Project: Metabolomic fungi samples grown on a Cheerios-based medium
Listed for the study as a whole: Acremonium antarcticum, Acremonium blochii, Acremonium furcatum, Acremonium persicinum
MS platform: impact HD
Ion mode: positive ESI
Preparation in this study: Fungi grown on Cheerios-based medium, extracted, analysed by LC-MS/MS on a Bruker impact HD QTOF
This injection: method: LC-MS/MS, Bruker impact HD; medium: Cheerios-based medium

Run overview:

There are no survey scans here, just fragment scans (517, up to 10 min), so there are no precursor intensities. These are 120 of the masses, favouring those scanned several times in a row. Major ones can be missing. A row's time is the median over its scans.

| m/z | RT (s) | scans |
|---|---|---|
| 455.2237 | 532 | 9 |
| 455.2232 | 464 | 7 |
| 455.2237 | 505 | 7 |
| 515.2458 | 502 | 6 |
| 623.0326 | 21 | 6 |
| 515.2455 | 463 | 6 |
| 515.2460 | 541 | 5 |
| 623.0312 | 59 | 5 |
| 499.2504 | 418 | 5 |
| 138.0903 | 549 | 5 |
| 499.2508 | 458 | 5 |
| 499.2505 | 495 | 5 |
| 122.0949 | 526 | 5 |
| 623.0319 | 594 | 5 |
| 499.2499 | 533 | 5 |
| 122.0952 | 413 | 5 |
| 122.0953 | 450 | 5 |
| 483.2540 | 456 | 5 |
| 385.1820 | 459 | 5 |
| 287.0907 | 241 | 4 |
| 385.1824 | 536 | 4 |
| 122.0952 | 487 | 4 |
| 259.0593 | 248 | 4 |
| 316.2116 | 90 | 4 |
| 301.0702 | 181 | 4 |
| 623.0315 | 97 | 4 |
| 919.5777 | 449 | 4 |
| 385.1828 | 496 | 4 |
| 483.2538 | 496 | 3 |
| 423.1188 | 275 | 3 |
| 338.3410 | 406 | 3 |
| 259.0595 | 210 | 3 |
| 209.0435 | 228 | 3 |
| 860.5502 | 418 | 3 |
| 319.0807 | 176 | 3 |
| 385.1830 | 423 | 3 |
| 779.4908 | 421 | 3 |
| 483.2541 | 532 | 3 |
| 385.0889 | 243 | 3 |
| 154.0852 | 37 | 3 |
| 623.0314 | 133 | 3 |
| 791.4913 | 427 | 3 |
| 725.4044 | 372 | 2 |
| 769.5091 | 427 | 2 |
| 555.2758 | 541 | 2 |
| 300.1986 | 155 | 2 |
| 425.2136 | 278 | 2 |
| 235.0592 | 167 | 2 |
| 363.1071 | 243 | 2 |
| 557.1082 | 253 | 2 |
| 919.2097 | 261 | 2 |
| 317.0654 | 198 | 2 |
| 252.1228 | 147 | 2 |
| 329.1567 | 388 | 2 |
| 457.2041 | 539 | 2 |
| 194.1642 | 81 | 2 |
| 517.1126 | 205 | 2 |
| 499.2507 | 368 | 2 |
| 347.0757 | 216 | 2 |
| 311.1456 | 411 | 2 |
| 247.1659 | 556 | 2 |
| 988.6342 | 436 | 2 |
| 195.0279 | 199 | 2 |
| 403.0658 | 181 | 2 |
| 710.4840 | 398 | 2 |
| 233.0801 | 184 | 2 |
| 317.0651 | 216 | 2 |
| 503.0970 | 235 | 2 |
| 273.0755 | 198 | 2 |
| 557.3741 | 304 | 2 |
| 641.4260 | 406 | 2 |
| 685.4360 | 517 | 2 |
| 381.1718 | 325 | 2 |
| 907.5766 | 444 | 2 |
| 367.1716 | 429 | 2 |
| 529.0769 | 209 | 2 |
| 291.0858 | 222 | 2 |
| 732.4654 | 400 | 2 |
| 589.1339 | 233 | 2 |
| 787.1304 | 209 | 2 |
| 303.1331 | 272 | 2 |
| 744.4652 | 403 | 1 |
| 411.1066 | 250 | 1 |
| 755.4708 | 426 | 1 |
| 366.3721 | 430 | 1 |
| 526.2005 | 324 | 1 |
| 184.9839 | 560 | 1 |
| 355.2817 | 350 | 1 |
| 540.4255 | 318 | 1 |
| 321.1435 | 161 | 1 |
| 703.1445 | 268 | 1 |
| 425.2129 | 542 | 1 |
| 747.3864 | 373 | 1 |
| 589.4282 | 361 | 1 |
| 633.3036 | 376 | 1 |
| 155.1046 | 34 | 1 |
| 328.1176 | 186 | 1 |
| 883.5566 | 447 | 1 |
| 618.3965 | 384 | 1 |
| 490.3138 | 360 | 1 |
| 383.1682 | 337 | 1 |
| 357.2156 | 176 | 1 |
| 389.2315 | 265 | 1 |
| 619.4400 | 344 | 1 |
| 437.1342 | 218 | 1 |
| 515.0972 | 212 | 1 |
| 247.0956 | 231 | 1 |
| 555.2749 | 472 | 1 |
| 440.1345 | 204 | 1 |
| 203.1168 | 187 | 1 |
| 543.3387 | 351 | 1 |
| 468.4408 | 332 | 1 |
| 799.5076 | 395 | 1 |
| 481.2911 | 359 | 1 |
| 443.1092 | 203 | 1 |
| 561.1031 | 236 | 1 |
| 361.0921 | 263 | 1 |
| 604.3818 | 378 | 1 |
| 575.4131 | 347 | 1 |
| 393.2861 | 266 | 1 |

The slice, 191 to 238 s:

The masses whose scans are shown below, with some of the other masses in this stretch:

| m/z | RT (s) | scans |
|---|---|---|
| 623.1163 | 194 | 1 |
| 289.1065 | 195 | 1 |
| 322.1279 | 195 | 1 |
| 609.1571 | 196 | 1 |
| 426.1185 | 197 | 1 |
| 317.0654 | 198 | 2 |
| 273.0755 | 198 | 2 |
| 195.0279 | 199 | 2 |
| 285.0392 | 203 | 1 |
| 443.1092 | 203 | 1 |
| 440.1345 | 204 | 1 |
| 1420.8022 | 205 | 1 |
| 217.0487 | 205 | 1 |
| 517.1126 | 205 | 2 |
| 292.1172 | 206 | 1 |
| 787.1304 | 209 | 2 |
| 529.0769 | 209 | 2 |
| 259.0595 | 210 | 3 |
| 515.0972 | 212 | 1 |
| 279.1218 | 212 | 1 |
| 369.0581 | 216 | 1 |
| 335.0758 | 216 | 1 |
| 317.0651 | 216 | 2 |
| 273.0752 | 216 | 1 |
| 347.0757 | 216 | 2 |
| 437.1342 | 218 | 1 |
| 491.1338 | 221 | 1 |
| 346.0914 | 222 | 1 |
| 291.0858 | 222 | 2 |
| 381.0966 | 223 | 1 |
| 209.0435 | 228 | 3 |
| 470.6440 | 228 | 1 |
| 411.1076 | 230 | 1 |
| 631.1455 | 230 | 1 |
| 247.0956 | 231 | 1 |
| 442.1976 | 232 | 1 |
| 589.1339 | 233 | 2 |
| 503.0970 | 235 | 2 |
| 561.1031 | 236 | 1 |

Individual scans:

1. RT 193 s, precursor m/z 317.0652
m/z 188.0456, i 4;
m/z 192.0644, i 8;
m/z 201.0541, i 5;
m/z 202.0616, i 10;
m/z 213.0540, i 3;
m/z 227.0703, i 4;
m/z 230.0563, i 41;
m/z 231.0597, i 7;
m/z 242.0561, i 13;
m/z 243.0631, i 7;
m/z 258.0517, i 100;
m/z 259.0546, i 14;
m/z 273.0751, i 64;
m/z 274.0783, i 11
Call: Ion formula C16H13O7+; adduct and structure open.
Assigned peaks: 201.0541: C12H9O3+; 243.0631: C14H11O4+ (loss of C2H2O3); 273.0751: C15H13O5+ (loss of CO2)

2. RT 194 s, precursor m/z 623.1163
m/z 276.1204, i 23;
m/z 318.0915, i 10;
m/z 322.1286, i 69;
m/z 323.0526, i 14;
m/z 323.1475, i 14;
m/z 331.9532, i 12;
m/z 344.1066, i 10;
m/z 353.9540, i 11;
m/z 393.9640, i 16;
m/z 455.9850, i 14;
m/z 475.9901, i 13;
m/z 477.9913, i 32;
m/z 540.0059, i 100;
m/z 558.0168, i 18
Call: Ion formula C32H24NaO12+; adduct and structure open. This ion alone may not settle the call.

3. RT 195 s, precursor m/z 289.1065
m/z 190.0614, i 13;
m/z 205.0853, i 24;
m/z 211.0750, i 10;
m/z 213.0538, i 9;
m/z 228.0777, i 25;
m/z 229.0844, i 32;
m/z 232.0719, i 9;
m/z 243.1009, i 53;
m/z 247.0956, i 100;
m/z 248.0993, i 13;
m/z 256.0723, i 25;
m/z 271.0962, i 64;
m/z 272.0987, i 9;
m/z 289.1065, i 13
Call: Likely formula C16H16O5 ([M+H]+, ion C16H17O5+).
Assigned peaks: 205.0853: C12H13O3+ (loss of C4H4O2); 211.0750: C14H11O2+ (loss of C2H6O3); 213.0538: C13H9O3+ (loss of C3H8O2); 229.0844: C14H13O3+ (loss of C2H4O2); 243.1009: C15H15O3+ (loss of CH2O2); 247.0956: C14H15O4+ (loss of C2H2O); 271.0962: C16H15O4+ (loss of H2O); 289.1065: C16H17O5+ precursor

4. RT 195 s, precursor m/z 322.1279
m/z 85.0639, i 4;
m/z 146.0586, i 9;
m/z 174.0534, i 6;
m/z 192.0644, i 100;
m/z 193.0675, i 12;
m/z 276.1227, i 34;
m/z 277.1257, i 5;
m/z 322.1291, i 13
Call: Likely formula C16H19NO6 ([M+H]+, ion C16H20NO6+).
Assigned peaks: 146.0586: C9H8NO+; 174.0534: C10H8NO2+; 192.0644: C10H10NO3+; 276.1227: C15H18NO4+ (loss of CH2O2); 322.1291: C16H20NO6+ precursor

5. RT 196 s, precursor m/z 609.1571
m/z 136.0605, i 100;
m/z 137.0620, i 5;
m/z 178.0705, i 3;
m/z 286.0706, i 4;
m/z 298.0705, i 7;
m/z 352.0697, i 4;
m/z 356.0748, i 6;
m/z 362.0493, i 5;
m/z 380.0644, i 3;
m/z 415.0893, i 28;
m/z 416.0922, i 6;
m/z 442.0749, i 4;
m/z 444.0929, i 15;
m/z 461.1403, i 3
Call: Candidate ion formulas, none certain: C26H29N2O15+ 0.28. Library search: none.

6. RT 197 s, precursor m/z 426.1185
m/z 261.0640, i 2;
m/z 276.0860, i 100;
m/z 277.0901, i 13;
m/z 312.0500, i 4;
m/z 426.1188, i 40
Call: Candidate ion formulas, none certain: C22H20NO8+ 0.47. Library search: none.

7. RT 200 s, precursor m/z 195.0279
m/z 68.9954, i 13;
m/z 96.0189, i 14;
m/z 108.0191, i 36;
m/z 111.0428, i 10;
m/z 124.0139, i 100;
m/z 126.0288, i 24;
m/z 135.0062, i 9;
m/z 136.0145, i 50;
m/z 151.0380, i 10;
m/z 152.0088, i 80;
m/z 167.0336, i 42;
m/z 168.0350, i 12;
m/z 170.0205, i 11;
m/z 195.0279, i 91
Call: Likely formula C9H6O5 ([M+H]+, ion C9H7O5+).
Candidates, with the chance of each: 5-hydroxy-6-methoxy-2-benzofuran-1,3-dione, COc1cc2c(cc1O)C(=O)OC2=O as [M+H]+, p=23%; 2,4-dihydroxy-6-methoxycarbonylbenzoic acid, COC(=O)c1cc(O)cc(O)c1C(=O)O as [M+H-H2O]+, p=4%; not listed, p=73%
Assigned peaks: 111.0428: C6H7O2+ (loss of C3O3); 151.0380: C8H7O3+ (loss of CO2); 167.0336: C8H7O4+ (loss of CO); 195.0279: C9H7O5+ precursor

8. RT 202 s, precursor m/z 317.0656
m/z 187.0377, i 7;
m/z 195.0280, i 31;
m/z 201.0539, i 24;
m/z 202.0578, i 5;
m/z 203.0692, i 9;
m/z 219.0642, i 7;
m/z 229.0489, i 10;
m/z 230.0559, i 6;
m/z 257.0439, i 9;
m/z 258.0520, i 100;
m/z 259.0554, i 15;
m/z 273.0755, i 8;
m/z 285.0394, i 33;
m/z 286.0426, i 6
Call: Ion formula C16H13O7+; adduct and structure open.
Assigned peaks: 187.0377: C11H7O3+; 195.0280: C9H7O5+; 201.0539: C12H9O3+; 203.0692: C12H11O3+; 219.0642: C12H11O4+ (loss of C4H2O3); 229.0489: C13H9O4+ (loss of C3H4O3); 257.0439: C14H9O5+ (loss of C2H4O2); 273.0755: C15H13O5+ (loss of CO2); 285.0394: C15H9O6+ (loss of CH4O)

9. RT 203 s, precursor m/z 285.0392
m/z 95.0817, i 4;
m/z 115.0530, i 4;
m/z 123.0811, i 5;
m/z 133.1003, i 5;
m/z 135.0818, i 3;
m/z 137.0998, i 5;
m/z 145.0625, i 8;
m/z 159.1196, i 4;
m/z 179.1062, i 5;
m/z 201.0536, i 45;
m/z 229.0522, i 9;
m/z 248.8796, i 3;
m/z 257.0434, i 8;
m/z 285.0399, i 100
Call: Best ion formula, uncertain: C15H9O6+.
Candidates for C15H8O6 [M+H]+, with the chance of each: O=C1C=CC(c2oc3cc(O)ccc3c(=O)c2O)=CC1=O, p=10%; O=c1c(O)c(-c2ccc3c(c2)O3)oc2cc(O)cc(O)c12, p=7%; not listed, p=83%
Assigned peaks: 201.0536: C12H9O3+ (loss of C3O3); 257.0434: C14H9O5+ (loss of CO); 285.0399: C15H9O6+ precursor

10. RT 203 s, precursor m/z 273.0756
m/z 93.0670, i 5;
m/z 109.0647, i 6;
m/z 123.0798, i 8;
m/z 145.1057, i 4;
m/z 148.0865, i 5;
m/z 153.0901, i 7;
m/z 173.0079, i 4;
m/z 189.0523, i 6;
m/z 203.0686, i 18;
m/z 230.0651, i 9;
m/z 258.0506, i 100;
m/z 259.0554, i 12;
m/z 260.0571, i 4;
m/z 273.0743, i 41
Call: Likely formula C15H12O5 ([M+H]+, ion C15H13O5+).
Assigned peaks: 109.0647: C7H9O+; 203.0686: C12H11O3+ (loss of C3H2O2); 273.0743: C15H13O5+ precursor

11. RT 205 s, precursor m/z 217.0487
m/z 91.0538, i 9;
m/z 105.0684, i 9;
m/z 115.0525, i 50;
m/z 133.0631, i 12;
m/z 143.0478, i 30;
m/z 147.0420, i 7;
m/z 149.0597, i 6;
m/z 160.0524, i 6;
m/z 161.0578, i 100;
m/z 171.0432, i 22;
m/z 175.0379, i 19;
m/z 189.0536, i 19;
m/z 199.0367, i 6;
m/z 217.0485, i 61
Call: Likely formula C12H8O4 ([M+H]+, ion C12H9O4+). Much of the strong signal is not assigned to this ion.

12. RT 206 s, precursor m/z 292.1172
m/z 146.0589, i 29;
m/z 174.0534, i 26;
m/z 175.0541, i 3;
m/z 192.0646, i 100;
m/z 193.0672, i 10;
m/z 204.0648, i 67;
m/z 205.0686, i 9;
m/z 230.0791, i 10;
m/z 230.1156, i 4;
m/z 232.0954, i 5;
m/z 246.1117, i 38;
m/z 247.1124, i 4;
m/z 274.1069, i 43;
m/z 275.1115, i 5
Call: Likely formula C15H17NO5 ([M+H]+, ion C15H18NO5+).
Assigned peaks: 146.0589: C9H8NO+; 174.0534: C10H8NO2+; 192.0646: C10H10NO3+; 204.0648: C11H10NO3+ (loss of C4H8O2); 230.0791: C13H12NO3+ (loss of C2H6O2); 230.1156: C14H16NO2+ (loss of CH2O3); 232.0954: C13H14NO3+ (loss of C2H4O2); 246.1117: C14H16NO3+ (loss of CH2O2); 274.1069: C15H16NO4+ (loss of H2O)

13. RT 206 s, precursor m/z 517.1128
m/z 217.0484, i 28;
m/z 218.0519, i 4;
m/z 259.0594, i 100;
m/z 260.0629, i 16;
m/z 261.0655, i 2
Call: Best ion formula, uncertain: C28H21O10+.
Assigned peaks: 217.0484: C12H9O4+; 259.0594: C14H11O5+

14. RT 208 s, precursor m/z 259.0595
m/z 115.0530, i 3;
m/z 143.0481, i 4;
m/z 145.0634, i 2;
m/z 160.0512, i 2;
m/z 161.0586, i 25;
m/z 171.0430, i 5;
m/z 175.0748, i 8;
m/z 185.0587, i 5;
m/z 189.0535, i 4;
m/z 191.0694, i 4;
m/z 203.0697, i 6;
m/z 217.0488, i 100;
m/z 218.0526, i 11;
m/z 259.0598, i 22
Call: Likely formula C14H10O5 ([M+H]+, ion C14H11O5+).
Assigned peaks: 143.0481: C10H7O+; 161.0586: C10H9O2+ (loss of C4H2O3); 171.0430: C11H7O2+ (loss of C3H4O3); 175.0748: C11H11O2+ (loss of C3O3); 185.0587: C12H9O2+ (loss of C2H2O3); 189.0535: C11H9O3+ (loss of C3H2O2); 203.0697: C12H11O3+ (loss of C2O2); 217.0488: C12H9O4+ (loss of C2H2O); 259.0598: C14H11O5+ precursor

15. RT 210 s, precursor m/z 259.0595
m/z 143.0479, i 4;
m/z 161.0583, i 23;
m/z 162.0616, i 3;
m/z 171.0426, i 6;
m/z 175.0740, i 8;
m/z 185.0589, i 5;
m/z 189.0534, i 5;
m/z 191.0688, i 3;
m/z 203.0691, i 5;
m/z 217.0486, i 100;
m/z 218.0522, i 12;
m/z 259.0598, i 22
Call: Likely formula C14H10O5 ([M+H]+, ion C14H11O5+).
Assigned peaks: 161.0583: C10H9O2+ (loss of C4H2O3); 171.0426: C11H7O2+ (loss of C3H4O3); 175.0740: C11H11O2+ (loss of C3O3); 185.0589: C12H9O2+ (loss of C2H2O3); 189.0534: C11H9O3+ (loss of C3H2O2); 203.0691: C12H11O3+ (loss of C2O2); 217.0486: C12H9O4+ (loss of C2H2O); 259.0598: C14H11O5+ precursor

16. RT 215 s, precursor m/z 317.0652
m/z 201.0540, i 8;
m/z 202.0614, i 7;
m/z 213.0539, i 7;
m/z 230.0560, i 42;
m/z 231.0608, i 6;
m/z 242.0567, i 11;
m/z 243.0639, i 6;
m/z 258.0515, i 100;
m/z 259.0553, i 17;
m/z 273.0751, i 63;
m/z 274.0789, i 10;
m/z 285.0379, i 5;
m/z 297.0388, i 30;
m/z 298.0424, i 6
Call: Ion formula C16H13O7+; adduct and structure open.
Assigned peaks: 201.0540: C12H9O3+; 213.0539: C13H9O3+; 243.0639: C14H11O4+ (loss of C2H2O3); 273.0751: C15H13O5+ (loss of CO2); 285.0379: C15H9O6+ (loss of CH4O)

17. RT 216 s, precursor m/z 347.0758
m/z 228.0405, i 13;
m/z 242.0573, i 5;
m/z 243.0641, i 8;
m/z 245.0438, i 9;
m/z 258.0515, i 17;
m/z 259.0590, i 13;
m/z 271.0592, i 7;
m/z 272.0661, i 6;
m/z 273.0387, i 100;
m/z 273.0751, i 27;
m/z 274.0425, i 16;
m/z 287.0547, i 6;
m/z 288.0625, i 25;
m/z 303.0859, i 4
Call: Likely formula C17H14O8 ([M+H]+, ion C17H15O8+).
Candidates for C17H14O8 [M+H]+, with the chance of each: COC(=O)C1=CC(=O)C=C(OC)C12OC(=O)c1c(O)cc(C)cc1O2, p=14%; not listed, p=86%
Assigned peaks: 243.0641: C14H11O4+; 245.0438: C13H9O5+; 259.0590: C14H11O5+ (loss of C3H4O3); 271.0592: C15H11O5+ (loss of C2H4O3); 273.0387: C14H9O6+ (loss of C3H6O2); 273.0751: C15H13O5+ (loss of C2H2O3); 287.0547: C15H11O6+ (loss of C2H4O2); 303.0859: C16H15O6+ (loss of CO2)

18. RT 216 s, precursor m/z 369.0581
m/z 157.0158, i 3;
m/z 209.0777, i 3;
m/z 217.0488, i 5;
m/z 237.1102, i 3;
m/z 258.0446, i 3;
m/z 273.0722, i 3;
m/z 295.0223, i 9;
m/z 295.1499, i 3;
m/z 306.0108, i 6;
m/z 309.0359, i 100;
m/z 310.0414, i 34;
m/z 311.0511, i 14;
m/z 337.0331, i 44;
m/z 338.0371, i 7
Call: Elutes with scan 17, and the two masses fit one molecule, C17H14O8, as [M+H]+ there and [M+Na]+ here. So this ion is probably C17H14NaO8+.
Candidates for C17H14O8 [M+Na]+, with the chance of each: COC(=O)c1cc(O)c2c(c1OC(C)=O)C(=O)C1=C(CC(C)O1)C2=O, p=9%; COC(=O)C1(c2c(OC)oc3cccc(O)c3c2=O)OC=C(C)C1=O, p=7%; Brocaenol B, COC(=O)C12Oc3cccc(O)c3C(=O)C1=C(OC)OC=C(C)C2=O, p=5%; not listed, p=79%
Assigned peaks: 217.0488: C12H9O4+; 309.0359: C15H10NaO6+ (loss of C2H4O2); 311.0511: C15H12NaO6+ (loss of C2H2O2); 337.0331: C16H10NaO7+ (loss of CH4O)

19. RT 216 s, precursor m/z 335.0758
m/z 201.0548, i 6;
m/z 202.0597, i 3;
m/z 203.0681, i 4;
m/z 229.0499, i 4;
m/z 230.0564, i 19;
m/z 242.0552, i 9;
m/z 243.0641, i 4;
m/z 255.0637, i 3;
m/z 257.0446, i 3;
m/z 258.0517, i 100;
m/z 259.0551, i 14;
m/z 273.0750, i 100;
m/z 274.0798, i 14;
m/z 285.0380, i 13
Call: Tentatively COc1cc(O)cc(C(=O)O)c1Oc1cc(C)cc(O)c1C(=O)O or a related isomer (C16H14O8, [M+H]+).
Candidates for C16H14O8 [M+H]+, with the chance of each: COc1cc(O)cc(C(=O)O)c1Oc1cc(C)cc(O)c1C(=O)O, p=24%; Barceloneic acid B, COc1cc(O)c(Oc2cc(C)cc(O)c2C(=O)O)c(C(=O)O)c1, p=10%; not listed, p=66%
Assigned peaks: 201.0548: C12H9O3+; 203.0681: C12H11O3+; 273.0750: C15H13O5+ (loss of CH2O3); 285.0380: C15H9O6+

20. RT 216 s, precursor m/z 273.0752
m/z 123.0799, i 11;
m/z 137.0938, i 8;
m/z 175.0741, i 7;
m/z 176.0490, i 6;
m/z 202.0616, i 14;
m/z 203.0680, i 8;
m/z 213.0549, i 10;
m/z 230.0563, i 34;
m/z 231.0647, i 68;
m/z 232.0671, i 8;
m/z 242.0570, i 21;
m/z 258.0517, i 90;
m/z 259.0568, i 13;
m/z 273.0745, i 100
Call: Ion formula C15H13O5+; adduct and structure open. May be an in-source fragment.
Assigned peaks: 175.0741: C11H11O2+ (loss of C4H2O3); 213.0549: C13H9O3+ (loss of C2H4O2); 231.0647: C13H11O4+ (loss of C2H2O); 273.0745: C15H13O5+ precursor

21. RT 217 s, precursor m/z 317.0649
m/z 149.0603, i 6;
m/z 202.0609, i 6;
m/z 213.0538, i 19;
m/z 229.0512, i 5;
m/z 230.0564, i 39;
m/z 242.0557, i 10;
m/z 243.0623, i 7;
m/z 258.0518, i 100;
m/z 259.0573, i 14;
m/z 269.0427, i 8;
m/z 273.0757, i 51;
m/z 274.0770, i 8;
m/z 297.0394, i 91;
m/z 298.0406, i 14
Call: Appears at about the same time as scan 19, and the two masses fit one molecule, C16H14O8, as [M+H]+ there and [M+H-H2O]+ here. So this ion is probably C16H13O7+.
Assigned peaks: 149.0603: C9H9O2+; 213.0538: C13H9O3+; 269.0427: C15H9O5+ (loss of CH4O2); 273.0757: C15H13O5+ (loss of CO2)

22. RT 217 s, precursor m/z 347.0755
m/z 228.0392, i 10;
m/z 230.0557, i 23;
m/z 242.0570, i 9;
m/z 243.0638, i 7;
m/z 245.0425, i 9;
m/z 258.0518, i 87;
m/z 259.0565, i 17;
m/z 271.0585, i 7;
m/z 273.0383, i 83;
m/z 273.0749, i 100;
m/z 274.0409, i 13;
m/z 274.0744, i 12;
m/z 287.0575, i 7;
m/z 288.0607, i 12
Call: Likely formula C17H14O8 ([M+H]+, ion C17H15O8+).
Assigned peaks: 243.0638: C14H11O4+; 245.0425: C13H9O5+; 271.0585: C15H11O5+ (loss of C2H4O3); 273.0383: C14H9O6+ (loss of C3H6O2); 273.0749: C15H13O5+ (loss of C2H2O3)

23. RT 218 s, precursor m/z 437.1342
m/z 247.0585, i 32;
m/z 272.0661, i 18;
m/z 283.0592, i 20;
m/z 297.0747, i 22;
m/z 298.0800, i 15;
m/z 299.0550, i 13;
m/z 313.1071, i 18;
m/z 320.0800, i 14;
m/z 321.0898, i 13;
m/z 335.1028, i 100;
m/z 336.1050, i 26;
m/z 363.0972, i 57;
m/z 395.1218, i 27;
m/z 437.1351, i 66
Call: Best ion formula, uncertain: C23H21N2O7+.
Candidates for C23H20N2O7 [M+H]+, with the chance of each: CCOc1c(OC(C)=O)ccc(C=Cc2ccc3cccc(OC(C)=O)c3n2)c1[N+](=O)[O-], p=39%; CCOC(=O)C1CC(=Cc2ccc([N+](=O)[O-])cc2)C(=O)C(=Cc2ccc([N+](=O)[O-])cc2)C1, p=4%; not listed, p=57%
Assigned peaks: 247.0585: C13H11O5+; 283.0592: C16H11O5+; 297.0747: C17H13O5+; 299.0550: C16H11O6+; 313.1071: C18H17O5+; 335.1028: C19H15N2O4+; 363.0972: C20H15N2O5+ (loss of C3H6O2); 395.1218: C21H19N2O6+ (loss of C2H2O); 437.1351: C23H21N2O7+ precursor

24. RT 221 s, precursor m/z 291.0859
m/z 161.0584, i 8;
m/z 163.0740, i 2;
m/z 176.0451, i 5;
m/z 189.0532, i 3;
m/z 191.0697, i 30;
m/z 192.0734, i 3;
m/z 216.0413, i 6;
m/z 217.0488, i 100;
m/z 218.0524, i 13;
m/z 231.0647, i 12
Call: Likely formula C15H14O6 ([M+H]+, ion C15H15O6+).
Candidates for C15H14O6 [M+H]+, with the chance of each: COC(=O)CC(=O)c1c(C)cc2cc(O)cc(O)c2c1O, p=12%; not listed, p=88%
Assigned peaks: 161.0584: C10H9O2+; 191.0697: C11H11O3+; 217.0488: C12H9O4+ (loss of C3H6O2); 231.0647: C13H11O4+ (loss of C2H4O2)

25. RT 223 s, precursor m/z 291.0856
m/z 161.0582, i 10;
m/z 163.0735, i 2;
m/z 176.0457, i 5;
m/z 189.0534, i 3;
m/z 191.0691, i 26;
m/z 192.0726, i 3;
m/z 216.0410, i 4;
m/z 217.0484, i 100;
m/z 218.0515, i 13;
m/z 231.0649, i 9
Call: Likely formula C15H14O6 ([M+H]+, ion C15H15O6+).
Candidates for C15H14O6 [M+H]+, with the chance of each: COC(=O)CC(=O)c1c(C)cc2cc(O)cc(O)c2c1O, p=12%; not listed, p=88%
Assigned peaks: 161.0582: C10H9O2+; 191.0691: C11H11O3+; 217.0484: C12H9O4+ (loss of C3H6O2); 231.0649: C13H11O4+ (loss of C2H4O2)

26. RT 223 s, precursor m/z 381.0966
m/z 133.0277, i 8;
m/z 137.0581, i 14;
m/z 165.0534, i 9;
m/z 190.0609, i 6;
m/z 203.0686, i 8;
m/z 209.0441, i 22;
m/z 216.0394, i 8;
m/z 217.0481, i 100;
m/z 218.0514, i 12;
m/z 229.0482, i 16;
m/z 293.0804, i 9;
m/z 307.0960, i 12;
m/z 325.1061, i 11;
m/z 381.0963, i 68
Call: Likely formula C21H16O7 ([M+H]+, ion C21H17O7+).
Assigned peaks: 133.0277: C8H5O2+; 137.0581: C8H9O2+; 165.0534: C9H9O3+; 203.0686: C12H11O3+; 209.0441: C10H9O5+; 217.0481: C12H9O4+; 229.0482: C13H9O4+; 293.0804: C18H13O4+ (loss of C3H4O3); 307.0960: C19H15O4+ (loss of C2H2O3); 325.1061: C19H17O5+ (loss of C2O2); 381.0963: C21H17O7+ precursor

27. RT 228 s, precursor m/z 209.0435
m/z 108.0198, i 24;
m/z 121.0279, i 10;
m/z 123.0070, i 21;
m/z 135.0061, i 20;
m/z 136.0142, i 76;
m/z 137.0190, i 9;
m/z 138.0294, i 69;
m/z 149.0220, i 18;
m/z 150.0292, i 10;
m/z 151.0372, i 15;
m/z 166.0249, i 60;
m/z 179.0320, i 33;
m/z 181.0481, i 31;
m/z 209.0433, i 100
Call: Ion formula C10H9O5+; adduct and structure open.
Candidates, with the chance of each: 5,6-dimethoxy-1-benzofuran-4,7-dione, COC1=C(OC)C(=O)c2occc2C1=O as [M+H]+, p=10%; COC(=O)c1cc(O)cc(OC)c1C(=O)O as [M+H-H2O]+ (in silico), p=9%; 4,6-dimethoxy-1-benzofuran-2,3-dione, COc1cc(OC)c2c(c1)OC(=O)C2=O as [M+H]+, p=6%; not listed, p=75%
Assigned peaks: 121.0279: C7H5O2+ (loss of C3H4O3); 149.0220: C8H5O3+ (loss of C2H4O2); 179.0320: C9H7O4+ (loss of CH2O); 181.0481: C9H9O4+ (loss of CO); 209.0433: C10H9O5+ precursor

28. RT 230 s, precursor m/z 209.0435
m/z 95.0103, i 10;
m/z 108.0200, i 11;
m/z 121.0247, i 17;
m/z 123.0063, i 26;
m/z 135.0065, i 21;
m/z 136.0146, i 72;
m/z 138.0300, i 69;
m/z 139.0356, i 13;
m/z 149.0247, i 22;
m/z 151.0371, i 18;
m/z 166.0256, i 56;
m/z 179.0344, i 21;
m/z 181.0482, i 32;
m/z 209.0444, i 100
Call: Ion formula C10H9O5+; adduct and structure open.
Candidates, with the chance of each: 5,6-dimethoxy-1-benzofuran-4,7-dione, COC1=C(OC)C(=O)c2occc2C1=O as [M+H]+, p=10%; COC(=O)c1cc(O)cc(OC)c1C(=O)O as [M+H-H2O]+ (in silico), p=9%; 4,6-dimethoxy-1-benzofuran-2,3-dione, COc1cc(OC)c2c(c1)OC(=O)C2=O as [M+H]+, p=6%; not listed, p=75%
Assigned peaks: 179.0344: C9H7O4+ (loss of CH2O); 181.0482: C9H9O4+ (loss of CO); 209.0444: C10H9O5+ precursor

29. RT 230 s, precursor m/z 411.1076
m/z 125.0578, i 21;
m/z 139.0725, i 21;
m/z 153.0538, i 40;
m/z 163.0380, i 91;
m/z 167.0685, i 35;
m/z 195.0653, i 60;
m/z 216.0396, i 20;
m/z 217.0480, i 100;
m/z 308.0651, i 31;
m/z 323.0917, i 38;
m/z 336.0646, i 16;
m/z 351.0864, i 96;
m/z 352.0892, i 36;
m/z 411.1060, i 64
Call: Ion formula C22H19O8+; adduct and structure open.
Assigned peaks: 153.0538: C8H9O3+; 163.0380: C9H7O3+; 167.0685: C9H11O3+; 195.0653: C10H11O4+; 217.0480: C12H9O4+; 323.0917: C19H15O5+ (loss of C3H4O3); 351.0864: C20H15O6+ (loss of C2H4O2); 411.1060: C22H19O8+ precursor

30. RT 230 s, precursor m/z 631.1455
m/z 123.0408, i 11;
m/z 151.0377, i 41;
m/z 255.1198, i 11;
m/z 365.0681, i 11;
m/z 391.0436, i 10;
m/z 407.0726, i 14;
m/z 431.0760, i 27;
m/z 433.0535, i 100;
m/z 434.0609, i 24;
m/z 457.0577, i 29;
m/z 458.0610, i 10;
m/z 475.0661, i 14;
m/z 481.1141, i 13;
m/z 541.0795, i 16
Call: Best ion formula, uncertain: C33H27O13+. A better scan would help confirm this.
Assigned peaks: 151.0377: C8H7O3+; 365.0681: C13H17O12+; 391.0436: C21H11O8+; 407.0726: C22H15O8+; 431.0760: C24H15O8+; 433.0535: C23H13O9+; 457.0577: C25H13O9+; 475.0661: C25H15O10+; 481.1141: C25H21O10+; 541.0795: C29H17O11+ (loss of C4H10O2)

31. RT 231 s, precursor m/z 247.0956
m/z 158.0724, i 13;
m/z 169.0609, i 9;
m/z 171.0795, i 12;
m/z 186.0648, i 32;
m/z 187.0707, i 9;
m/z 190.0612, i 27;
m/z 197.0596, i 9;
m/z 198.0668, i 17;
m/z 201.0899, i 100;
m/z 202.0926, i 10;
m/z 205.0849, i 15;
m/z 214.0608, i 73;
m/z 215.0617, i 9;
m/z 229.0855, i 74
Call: Likely formula C14H14O4 ([M+H]+, ion C14H15O4+).
Candidates for C14H14O4 [M+H]+, with the chance of each: Torachrysone, COc1cc(O)c2c(O)c(C(C)=O)c(C)cc2c1, p=11%; COc1cc(OC)c2c(O)c(C(C)=O)ccc2c1 (in silico), p=9%; 1-(1-hydroxy-3,8-dimethoxynaphthalen-2-yl)ethanone, COc1cc2cccc(OC)c2c(O)c1C(C)=O, p=5%; not listed, p=75%
Assigned peaks: 171.0795: C12H11O+ (loss of C2H4O3); 197.0596: C13H9O2+; 201.0899: C13H13O2+ (loss of CH2O2); 205.0849: C12H13O3+ (loss of C2H2O); 229.0855: C14H13O3+ (loss of H2O)

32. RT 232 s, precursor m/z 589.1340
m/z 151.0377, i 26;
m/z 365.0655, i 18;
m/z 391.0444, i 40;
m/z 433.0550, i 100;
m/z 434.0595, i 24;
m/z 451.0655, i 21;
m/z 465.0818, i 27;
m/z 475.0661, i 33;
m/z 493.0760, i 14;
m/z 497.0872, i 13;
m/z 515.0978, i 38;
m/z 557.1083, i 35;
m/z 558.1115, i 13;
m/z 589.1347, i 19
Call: Neutral losses: CH4O to 557.1083. Candidate ion formulas, none certain: C31H25O12+ 0.22. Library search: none.

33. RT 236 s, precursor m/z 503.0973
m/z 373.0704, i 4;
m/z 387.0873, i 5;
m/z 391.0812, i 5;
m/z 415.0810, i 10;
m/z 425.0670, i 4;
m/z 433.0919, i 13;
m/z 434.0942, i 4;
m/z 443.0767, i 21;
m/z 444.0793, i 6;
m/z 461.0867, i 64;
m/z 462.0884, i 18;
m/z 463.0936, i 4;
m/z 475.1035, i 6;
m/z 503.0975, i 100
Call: Best ion formula, uncertain: C27H19O10+.
Candidates, with the chance of each: Cc1cc(=O)c2c(O)c3c(O)cc(O)c(-c4c(O)cc(O)c5c(O)c6c(cc45)OCCC6=O)c3cc2o1 as [M+H]+ (in silico), p=11%; 2',7'-bis-(2-carboxyethyl)-6-carboxyfluorescein, O=C(O)CCc1cc2c(-c3cc(C(=O)O)ccc3C(=O)O)c3cc(CCC(=O)O)c(=O)cc-3oc2cc1O as [M+H-H2O]+, p=4%; not listed, p=85%
Assigned peaks: 373.0704: C22H13O6+; 387.0873: C23H15O6+; 391.0812: C22H15O7+; 415.0810: C24H15O7+ (loss of C3H4O3); 425.0670: C25H13O7+ (loss of C2H6O3); 433.0919: C24H17O8+ (loss of C3H2O2); 443.0767: C25H15O8+ (loss of C2H4O2); 461.0867: C25H17O9+ (loss of C2H2O); 475.1035: C26H19O9+ (loss of CO); 503.0975: C27H19O10+ precursor

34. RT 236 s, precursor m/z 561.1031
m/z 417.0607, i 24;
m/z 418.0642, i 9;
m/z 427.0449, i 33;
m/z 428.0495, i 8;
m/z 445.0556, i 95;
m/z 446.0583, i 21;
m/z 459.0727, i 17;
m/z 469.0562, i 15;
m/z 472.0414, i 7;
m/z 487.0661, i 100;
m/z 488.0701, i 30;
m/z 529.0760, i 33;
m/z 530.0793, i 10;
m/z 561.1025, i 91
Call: Likely formula C29H20O12 ([M+H]+, ion C29H21O12+).
Assigned peaks: 417.0607: C23H13O8+; 445.0556: C24H13O9+; 459.0727: C25H15O9+; 487.0661: C26H15O10+ (loss of C3H6O2); 529.0760: C28H17O11+ (loss of CH4O); 561.1025: C29H21O12+ precursor

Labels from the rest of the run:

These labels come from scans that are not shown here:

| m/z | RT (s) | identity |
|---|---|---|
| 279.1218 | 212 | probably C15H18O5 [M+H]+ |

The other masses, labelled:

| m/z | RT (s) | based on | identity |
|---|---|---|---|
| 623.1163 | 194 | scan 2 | probably C32H24NaO12+ |
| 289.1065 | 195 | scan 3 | probably C16H16O5 [M+H]+ |
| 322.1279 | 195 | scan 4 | probably C16H19NO6 [M+H]+ |
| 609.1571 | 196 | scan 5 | no label |
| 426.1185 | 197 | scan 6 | no label |
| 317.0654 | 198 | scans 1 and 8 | C16H13O7+ |
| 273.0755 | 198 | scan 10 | probably C15H12O5 [M+H]+ |
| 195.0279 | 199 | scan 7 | probably C9H6O5 [M+H]+ |
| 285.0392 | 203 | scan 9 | tentatively C15H9O6+ |
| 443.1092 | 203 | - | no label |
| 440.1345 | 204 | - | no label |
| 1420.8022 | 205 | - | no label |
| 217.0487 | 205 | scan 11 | probably C12H8O4 [M+H]+ (the spectrum may be mixed) |
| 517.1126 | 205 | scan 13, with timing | probably [2M+H]+ of the molecule that gives 259.0595 (C14H10O5) |
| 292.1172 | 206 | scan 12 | probably C15H17NO5 [M+H]+ |
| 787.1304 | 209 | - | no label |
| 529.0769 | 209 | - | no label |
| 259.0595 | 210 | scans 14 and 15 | probably C14H10O5 [M+H]+ |
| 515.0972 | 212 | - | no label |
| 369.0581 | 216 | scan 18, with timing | probably [M+Na]+ of the molecule that gives 347.0757 (C17H14O8) |
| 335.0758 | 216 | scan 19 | tentatively COc1cc(O)cc(C(=O)O)c1Oc1cc(C)cc(O)c1C(=O)O or an isomer, C16H14O8 [M+H]+ |
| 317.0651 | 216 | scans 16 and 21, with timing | probably [M+H-H2O]+ of the molecule that gives 335.0758 (tentatively COc1cc(O)cc(C(=O)O)c1Oc1cc(C)cc(O)c1C(=O)O or an isomer) |
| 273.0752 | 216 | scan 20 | C15H13O5+ |
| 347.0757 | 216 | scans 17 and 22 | probably C17H14O8 [M+H]+ |
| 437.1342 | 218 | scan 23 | tentatively C23H21N2O7+ |
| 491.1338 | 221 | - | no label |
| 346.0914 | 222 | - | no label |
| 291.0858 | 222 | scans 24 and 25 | probably C15H14O6 [M+H]+ |
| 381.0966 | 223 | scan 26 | probably C21H16O7 [M+H]+ |
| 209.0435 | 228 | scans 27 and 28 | C10H9O5+ |
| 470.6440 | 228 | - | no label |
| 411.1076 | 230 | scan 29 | C22H19O8+ |
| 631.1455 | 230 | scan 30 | tentatively C33H27O13+ |
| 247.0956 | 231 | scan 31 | probably C14H14O4 [M+H]+ |
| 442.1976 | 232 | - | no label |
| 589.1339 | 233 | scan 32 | no label |
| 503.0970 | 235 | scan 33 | tentatively C27H19O10+ |
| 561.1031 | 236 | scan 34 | probably C29H20O12 [M+H]+ |

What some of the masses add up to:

- At 210 s, 2 masses probably come from one molecule, C14H10O5: 259.0595 [M+H]+ and 517.1126 [2M+H]+.
- At 216 s, 2 masses probably come from one molecule, tentatively COc1cc(O)cc(C(=O)O)c1Oc1cc(C)cc(O)c1C(=O)O or an isomer (C16H14O8): 335.0758 [M+H]+ and 317.0651 [M+H-H2O]+.
- At 216 s, 2 masses probably come from one molecule, C17H14O8: 347.0757 [M+H]+ and 369.0581 [M+Na]+.